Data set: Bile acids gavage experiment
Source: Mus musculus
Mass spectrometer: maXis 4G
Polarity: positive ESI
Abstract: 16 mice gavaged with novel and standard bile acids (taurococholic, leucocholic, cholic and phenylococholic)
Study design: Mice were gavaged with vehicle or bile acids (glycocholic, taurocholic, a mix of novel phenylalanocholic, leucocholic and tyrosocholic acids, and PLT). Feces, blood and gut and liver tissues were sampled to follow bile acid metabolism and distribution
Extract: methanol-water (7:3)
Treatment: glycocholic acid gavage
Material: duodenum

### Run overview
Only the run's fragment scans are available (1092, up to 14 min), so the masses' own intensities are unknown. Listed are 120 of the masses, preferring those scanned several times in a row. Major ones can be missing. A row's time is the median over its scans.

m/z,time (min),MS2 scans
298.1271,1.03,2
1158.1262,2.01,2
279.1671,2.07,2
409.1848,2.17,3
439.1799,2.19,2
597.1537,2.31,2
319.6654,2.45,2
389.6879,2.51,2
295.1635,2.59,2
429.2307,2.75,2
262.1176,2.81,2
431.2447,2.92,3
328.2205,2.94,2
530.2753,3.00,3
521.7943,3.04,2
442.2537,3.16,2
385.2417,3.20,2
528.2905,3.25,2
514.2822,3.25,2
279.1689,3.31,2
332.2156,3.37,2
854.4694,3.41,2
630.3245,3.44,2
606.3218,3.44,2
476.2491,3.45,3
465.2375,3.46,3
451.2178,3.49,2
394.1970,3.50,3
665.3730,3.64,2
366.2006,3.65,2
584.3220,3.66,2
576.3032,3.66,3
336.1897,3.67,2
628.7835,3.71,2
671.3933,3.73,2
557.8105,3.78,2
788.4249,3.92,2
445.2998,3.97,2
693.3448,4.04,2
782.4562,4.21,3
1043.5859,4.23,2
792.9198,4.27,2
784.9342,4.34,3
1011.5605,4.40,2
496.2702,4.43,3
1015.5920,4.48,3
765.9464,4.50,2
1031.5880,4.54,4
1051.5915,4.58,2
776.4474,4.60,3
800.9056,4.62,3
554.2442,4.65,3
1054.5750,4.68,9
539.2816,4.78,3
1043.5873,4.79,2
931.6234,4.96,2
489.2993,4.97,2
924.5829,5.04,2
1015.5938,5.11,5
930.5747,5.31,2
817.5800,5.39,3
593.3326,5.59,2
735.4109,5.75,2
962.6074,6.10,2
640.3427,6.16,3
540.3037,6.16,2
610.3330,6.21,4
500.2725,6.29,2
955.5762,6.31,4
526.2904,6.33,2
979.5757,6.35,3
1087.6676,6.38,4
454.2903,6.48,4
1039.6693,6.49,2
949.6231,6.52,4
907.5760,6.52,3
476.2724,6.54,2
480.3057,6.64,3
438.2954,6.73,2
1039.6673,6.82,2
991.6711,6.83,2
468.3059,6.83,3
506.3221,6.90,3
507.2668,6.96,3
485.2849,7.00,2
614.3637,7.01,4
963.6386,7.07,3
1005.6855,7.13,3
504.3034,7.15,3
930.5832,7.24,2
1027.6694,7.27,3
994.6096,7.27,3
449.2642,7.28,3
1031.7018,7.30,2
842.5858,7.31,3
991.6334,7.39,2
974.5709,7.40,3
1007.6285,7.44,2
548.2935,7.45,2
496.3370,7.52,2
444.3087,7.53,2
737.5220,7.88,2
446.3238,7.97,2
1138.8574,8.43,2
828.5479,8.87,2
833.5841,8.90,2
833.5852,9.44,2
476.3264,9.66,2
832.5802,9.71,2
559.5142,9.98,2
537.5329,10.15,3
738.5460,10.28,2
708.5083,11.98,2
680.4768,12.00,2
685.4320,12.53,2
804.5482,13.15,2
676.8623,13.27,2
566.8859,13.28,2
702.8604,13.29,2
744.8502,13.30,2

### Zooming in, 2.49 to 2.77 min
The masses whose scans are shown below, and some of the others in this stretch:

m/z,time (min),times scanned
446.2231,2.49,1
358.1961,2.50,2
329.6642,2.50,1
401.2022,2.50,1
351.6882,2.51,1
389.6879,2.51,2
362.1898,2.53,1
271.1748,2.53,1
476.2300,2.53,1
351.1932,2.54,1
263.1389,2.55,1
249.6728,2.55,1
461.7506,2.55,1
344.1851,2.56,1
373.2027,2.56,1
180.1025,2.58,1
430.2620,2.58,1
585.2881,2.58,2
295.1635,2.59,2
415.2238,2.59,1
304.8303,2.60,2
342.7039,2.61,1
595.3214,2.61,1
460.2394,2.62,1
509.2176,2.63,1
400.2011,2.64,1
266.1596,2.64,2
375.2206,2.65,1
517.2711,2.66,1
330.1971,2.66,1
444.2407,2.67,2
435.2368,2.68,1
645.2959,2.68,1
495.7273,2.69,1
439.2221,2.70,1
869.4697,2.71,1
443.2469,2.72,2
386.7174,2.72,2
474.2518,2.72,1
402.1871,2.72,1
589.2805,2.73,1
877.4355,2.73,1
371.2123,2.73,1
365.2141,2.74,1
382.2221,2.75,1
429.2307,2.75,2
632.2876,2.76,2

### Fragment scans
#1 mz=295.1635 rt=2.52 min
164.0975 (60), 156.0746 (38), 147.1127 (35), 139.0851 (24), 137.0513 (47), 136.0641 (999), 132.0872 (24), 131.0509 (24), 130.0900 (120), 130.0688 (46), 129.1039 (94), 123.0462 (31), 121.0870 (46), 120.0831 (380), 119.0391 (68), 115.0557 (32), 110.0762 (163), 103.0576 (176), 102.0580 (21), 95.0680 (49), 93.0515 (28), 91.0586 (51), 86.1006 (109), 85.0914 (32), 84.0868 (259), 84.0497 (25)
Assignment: Tentative composition C15H23N2O4+. This scan alone may not settle the call. Much of the strong signal is not assigned to this ion.

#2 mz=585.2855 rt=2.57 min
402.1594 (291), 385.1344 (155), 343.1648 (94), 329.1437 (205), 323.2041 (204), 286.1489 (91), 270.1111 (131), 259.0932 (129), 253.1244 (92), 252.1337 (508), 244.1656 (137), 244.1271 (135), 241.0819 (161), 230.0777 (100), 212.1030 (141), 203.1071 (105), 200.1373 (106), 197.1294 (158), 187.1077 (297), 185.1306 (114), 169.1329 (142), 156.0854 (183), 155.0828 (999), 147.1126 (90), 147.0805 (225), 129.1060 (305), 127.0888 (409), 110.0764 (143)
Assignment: Tentative composition C25H41N6O10+. This scan alone may not settle the call.
Ranked candidates for C25H40N6O10 [M+H]+:
  CC(C)C(NC(=O)C1CCCN1C(=O)C1CCCN1C(=O)CN)C(=O)NC(CO)C(=O)NC(CCC(=O)O)C(=O)O (in silico): 12%
  none of these: 88%
Peak assignments:
  385.1344: C15H21N4O8+
  343.1648: C19H23N2O4+
  329.1437: C12H25O10+
  323.2041: C11H27N6O5+
  286.1489: C10H24NO8+
  270.1111: C14H14N4O2+•
  253.1244: C6H17N6O5+
  252.1337: C12H18N3O3+
  244.1656: C11H22N3O3+
  244.1271: C8H16N6O3+•
  241.0819: C10H13N2O5+
  230.0777: C8H12N3O5+
  212.1030: C9H14N3O3+
  203.1071: C13H15O2+
  197.1294: C10H17N2O2+
  187.1077: C8H15N2O3+
  169.1329: C9H17N2O+
  147.1126: C6H15N2O2+
  147.0805: C10H11O+

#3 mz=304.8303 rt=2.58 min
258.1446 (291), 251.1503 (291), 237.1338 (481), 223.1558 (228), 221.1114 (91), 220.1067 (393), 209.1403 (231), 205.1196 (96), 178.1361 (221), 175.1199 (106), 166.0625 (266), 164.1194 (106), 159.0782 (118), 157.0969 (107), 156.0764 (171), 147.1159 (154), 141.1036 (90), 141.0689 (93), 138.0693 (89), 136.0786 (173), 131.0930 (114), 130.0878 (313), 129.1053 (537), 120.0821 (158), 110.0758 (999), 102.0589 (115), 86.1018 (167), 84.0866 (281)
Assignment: No confident formula. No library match.

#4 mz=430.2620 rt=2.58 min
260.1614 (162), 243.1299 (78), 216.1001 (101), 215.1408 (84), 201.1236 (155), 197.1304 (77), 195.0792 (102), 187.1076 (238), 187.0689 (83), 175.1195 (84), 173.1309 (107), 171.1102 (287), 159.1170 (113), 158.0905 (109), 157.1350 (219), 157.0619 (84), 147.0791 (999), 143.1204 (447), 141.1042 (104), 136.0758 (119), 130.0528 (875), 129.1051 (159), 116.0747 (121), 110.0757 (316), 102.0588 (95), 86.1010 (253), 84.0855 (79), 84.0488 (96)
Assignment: Ion C19H36N5O6+, likely [M+H]+ of C19H35N5O6; structure open.
Peak assignments:
  260.1614: C11H22N3O4+
  243.1299: C6H19N4O6+
  201.1236: C9H17N2O3+
  195.0792: C12H9N3+•
  187.1076: C8H15N2O3+
  175.1195: C6H15N4O2+
  159.1170: C12H15+
  147.0791: C8H9N3+•
  136.0758: C8H10NO+
  130.0528: C8H6N2+•

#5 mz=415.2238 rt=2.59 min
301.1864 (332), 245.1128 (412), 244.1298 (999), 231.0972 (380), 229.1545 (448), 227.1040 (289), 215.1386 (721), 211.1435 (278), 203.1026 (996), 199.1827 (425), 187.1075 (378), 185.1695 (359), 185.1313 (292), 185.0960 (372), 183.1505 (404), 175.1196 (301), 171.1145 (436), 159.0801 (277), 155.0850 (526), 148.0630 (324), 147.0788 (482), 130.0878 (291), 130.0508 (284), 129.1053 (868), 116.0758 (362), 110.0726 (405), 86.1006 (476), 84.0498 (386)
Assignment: By mass alone: 155.0850 C12H11+. No confident formula. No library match.

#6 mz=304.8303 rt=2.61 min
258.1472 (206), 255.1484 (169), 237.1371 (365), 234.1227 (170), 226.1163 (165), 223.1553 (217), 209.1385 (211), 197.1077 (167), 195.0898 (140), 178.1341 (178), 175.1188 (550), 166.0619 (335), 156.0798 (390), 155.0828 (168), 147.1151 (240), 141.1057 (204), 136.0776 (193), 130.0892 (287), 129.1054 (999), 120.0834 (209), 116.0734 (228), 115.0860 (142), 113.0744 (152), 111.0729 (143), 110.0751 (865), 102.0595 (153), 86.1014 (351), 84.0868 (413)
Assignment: No confident formula. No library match.

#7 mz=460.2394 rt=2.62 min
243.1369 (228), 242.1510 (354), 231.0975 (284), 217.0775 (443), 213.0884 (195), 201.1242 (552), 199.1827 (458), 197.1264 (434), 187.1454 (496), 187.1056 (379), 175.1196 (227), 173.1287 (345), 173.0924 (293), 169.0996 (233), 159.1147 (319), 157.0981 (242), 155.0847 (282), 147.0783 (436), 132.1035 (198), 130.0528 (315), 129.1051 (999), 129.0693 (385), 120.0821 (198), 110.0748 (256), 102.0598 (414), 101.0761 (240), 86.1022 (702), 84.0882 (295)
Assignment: Tentative composition C19H34N5O8+. This scan alone may not settle the call.
Ranked candidates for C19H33N5O8 [M+H]+:
  CC(C)CC(NC(=O)C(CC(=O)O)NC(=O)C(CC(N)=O)NC(=O)C(N)C(C)C)C(=O)O: 14%
  CCC(C)C(NC(=O)C(CC(=O)O)NC(=O)C(CC(N)=O)NC(=O)C(N)C(C)C)C(=O)O (in silico): 3%
  none of these: 83%
Peak assignments:
  231.0975: C9H15N2O5+
  201.1242: C9H17N2O3+
  197.1264: C8H15N5O+•
  175.1196: C6H15N4O2+
  173.1287: C8H17N2O2+
  173.0924: C7H13N2O3+
  157.0981: C7H13N2O2+
  155.0847: C12H11+
  147.0783: C8H9N3+•
  130.0528: C8H6N2+•
  129.0693: C10H9+

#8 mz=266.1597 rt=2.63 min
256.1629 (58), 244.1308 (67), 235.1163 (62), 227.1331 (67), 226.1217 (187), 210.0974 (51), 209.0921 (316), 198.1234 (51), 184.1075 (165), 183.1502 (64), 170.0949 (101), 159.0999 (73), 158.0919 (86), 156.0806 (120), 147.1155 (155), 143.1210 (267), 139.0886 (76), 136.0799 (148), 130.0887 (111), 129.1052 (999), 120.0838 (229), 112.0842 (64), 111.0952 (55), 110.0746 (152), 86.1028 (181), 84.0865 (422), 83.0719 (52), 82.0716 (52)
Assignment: By mass alone: 158.0919 C6H12N3O2+. No confident formula. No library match.

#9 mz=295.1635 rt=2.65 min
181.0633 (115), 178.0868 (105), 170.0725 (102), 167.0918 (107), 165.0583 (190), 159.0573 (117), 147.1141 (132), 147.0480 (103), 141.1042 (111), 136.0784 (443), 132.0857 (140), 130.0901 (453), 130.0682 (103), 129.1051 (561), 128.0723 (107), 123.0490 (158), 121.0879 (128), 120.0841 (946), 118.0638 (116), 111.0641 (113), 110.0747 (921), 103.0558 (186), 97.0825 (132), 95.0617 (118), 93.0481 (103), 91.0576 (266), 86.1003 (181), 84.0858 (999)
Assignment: Ion C15H23N2O4+, likely [M+H]+ of C15H22N2O4; structure open. Much of the strong signal is not assigned to this ion.

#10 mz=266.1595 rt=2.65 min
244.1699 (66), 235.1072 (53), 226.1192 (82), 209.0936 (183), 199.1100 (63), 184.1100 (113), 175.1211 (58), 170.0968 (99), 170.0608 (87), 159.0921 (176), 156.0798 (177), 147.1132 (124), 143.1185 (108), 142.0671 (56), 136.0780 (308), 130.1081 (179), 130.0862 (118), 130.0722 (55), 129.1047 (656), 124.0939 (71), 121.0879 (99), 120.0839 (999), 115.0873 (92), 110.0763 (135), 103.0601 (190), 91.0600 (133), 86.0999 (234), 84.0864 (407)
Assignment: By mass alone: 147.1132 C6H15N2O2+, 143.1185 C7H15N2O+, 130.0862 C6H12NO2+, 115.0873 C5H11N2O+. No confident formula. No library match.

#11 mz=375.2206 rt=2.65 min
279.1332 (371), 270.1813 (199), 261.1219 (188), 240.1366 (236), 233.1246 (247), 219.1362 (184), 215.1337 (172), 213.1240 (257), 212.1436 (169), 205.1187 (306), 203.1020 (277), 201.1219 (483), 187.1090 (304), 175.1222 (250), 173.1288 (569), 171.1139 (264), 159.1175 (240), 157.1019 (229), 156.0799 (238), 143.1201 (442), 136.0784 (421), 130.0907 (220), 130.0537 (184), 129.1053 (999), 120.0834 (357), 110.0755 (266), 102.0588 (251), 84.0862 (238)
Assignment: By mass alone: 173.1288 C8H17N2O2+, 159.1175 C12H15+, 157.1019 C12H13+. No confident formula. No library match.

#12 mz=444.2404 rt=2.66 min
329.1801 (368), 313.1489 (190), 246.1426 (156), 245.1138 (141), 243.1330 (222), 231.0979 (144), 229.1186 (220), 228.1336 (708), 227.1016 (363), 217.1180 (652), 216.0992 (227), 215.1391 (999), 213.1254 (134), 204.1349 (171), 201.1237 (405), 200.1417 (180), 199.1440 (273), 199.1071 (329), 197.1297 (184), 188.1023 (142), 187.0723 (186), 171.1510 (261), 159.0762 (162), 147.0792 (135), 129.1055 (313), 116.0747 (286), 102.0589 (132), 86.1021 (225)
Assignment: By mass alone: 159.0762 C6H11N2O3+. No confident formula. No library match.

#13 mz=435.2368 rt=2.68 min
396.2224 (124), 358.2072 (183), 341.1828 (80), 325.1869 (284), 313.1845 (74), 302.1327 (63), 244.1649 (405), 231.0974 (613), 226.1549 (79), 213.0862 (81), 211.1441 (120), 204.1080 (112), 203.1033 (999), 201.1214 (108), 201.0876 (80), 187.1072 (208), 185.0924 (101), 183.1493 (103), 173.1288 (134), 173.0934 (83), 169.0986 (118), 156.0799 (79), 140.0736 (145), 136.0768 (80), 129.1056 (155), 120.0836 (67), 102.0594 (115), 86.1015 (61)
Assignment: Likely magnesium adduct ion: MgC15H38N3O8Na+.

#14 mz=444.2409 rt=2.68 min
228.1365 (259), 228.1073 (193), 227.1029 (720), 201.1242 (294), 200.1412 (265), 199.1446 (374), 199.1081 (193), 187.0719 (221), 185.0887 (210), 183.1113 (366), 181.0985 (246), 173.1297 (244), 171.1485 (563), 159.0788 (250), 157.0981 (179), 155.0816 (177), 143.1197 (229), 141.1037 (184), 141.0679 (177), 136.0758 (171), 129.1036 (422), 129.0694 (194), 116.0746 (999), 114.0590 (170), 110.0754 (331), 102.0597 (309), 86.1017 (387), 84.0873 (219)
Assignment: By mass alone: 155.0816 C7H11N2O2+, 136.0758 C8H10NO+, 129.0694 C10H9+. Possible markers: 136.0758 (tyrosine immonium). No confident formula. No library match.

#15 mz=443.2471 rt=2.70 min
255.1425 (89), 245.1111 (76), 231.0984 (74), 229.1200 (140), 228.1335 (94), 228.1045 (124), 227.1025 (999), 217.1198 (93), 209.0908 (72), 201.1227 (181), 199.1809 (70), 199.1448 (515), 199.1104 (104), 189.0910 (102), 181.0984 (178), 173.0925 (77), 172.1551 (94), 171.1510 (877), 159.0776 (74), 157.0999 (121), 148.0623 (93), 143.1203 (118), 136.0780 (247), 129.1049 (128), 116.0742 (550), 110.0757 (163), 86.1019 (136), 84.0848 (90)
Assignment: The ion is C20H35N4O7+. This scan alone may not settle the call.

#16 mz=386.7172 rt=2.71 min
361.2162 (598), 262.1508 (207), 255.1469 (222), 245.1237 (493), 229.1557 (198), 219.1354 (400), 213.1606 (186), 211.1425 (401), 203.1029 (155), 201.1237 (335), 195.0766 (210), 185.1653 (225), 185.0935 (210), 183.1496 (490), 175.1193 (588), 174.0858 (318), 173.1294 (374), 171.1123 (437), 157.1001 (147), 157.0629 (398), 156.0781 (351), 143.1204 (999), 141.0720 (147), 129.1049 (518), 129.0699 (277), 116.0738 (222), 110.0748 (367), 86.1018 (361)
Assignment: By mass alone: 129.0699 C10H9+. No confident formula. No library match.

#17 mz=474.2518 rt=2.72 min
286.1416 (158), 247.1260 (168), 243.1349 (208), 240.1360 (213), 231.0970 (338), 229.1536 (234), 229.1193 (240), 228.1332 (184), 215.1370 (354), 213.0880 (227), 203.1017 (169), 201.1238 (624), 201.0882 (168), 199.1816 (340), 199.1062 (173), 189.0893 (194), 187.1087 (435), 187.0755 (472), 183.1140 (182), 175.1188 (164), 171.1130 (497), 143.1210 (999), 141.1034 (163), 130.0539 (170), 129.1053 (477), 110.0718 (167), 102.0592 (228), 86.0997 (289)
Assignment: By mass alone: 171.1130 C8H15N2O2+. No confident formula. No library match.

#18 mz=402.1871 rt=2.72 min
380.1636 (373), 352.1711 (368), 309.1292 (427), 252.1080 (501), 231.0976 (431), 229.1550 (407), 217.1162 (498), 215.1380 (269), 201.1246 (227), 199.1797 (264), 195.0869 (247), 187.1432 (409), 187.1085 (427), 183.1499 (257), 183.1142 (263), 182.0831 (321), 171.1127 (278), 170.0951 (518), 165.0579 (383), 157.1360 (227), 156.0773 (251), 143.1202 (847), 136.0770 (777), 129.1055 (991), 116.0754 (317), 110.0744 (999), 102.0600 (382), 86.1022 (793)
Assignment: By mass alone: 171.1127 C8H15N2O2+. No confident formula. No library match.

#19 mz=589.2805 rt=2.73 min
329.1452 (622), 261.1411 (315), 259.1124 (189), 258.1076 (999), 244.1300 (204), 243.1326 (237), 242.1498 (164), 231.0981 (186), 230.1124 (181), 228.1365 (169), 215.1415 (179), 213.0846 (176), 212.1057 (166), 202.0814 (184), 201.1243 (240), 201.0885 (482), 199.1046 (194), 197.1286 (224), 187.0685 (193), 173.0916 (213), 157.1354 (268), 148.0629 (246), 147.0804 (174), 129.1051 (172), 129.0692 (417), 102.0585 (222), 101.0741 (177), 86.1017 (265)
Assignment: Ion C24H41N6O11+, likely [M+H]+ of C24H40N6O11; structure open. This scan alone may not settle the call.
Peak assignments:
  258.1076: C10H16N3O5+
  244.1300: C10H18N3O4+
  243.1326: C9H17N5O3+•
  242.1498: C11H20N3O3+
  230.1124: C7H14N6O3+•
  215.1415: C13H17N3+•
  212.1057: C12H12N4+•
  202.0814: C7H12N3O4+
  201.1243: C9H17N2O3+
  201.0885: C9H9N6+
  199.1046: C4H15N4O5+
  197.1286: C10H17N2O2+
  173.0916: C7H13N2O3+
  148.0629: C8H8N2O+•
  147.0804: C10H11O+
  129.0692: C10H9+

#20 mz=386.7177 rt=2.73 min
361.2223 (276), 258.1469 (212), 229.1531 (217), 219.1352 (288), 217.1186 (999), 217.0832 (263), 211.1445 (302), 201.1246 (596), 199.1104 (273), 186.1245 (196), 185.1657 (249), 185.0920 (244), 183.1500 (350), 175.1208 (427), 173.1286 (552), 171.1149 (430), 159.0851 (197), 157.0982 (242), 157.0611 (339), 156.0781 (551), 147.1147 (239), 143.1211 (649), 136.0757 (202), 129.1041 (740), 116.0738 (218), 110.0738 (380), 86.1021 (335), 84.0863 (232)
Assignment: By mass alone: 173.1286 C8H17N2O2+, 157.0611 C6H9N2O3+, 136.0757 C8H10NO+. Possible markers: 136.0757 (tyrosine immonium). No confident formula. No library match.

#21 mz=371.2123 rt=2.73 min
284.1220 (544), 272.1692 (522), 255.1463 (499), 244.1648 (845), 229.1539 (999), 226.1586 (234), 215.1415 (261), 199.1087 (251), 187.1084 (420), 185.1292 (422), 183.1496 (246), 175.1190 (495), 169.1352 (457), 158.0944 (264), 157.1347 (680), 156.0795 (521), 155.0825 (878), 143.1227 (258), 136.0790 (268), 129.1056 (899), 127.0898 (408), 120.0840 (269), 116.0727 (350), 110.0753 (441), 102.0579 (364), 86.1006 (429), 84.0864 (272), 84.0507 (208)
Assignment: No confident formula. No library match.

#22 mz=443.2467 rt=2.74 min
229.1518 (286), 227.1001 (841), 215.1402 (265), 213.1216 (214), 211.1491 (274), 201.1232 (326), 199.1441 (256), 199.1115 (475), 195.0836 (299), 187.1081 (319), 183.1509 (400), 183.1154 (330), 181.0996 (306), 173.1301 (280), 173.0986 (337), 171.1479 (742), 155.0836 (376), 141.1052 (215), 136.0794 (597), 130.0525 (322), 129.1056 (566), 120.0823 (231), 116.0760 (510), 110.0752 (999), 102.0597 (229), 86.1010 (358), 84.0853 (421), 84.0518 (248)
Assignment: Tentative composition C20H35N4O7+. This scan alone may not settle the call.

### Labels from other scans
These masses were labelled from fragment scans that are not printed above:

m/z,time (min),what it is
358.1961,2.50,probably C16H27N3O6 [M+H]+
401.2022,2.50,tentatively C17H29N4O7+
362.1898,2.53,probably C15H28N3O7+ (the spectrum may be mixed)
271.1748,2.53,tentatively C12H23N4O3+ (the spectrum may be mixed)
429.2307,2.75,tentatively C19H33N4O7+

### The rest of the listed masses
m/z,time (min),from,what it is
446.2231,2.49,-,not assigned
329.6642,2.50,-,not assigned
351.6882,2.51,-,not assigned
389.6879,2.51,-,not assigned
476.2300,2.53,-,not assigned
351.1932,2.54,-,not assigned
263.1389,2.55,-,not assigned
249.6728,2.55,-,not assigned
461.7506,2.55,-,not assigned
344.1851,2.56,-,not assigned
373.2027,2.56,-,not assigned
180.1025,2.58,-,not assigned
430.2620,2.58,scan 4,probably C19H35N5O6 [M+H]+
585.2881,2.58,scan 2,tentatively C25H41N6O10+
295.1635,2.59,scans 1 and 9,probably C15H22N2O4 [M+H]+ (the spectrum may be mixed)
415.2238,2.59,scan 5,not assigned
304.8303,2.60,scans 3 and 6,not assigned
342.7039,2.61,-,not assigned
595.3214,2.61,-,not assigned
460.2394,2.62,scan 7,tentatively C19H34N5O8+
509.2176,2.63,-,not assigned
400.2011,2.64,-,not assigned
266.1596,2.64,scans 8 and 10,not assigned
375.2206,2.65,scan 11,not assigned
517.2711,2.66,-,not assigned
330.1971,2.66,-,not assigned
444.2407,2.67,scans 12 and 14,not assigned
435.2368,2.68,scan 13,probably a magnesium adduct ion
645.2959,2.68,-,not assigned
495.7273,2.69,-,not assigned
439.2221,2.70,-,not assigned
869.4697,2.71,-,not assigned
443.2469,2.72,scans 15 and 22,probably C20H35N4O7+
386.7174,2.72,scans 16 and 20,not assigned
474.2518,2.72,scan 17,not assigned
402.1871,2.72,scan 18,not assigned
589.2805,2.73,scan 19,probably C24H40N6O11 [M+H]+
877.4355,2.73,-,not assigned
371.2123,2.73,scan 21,not assigned
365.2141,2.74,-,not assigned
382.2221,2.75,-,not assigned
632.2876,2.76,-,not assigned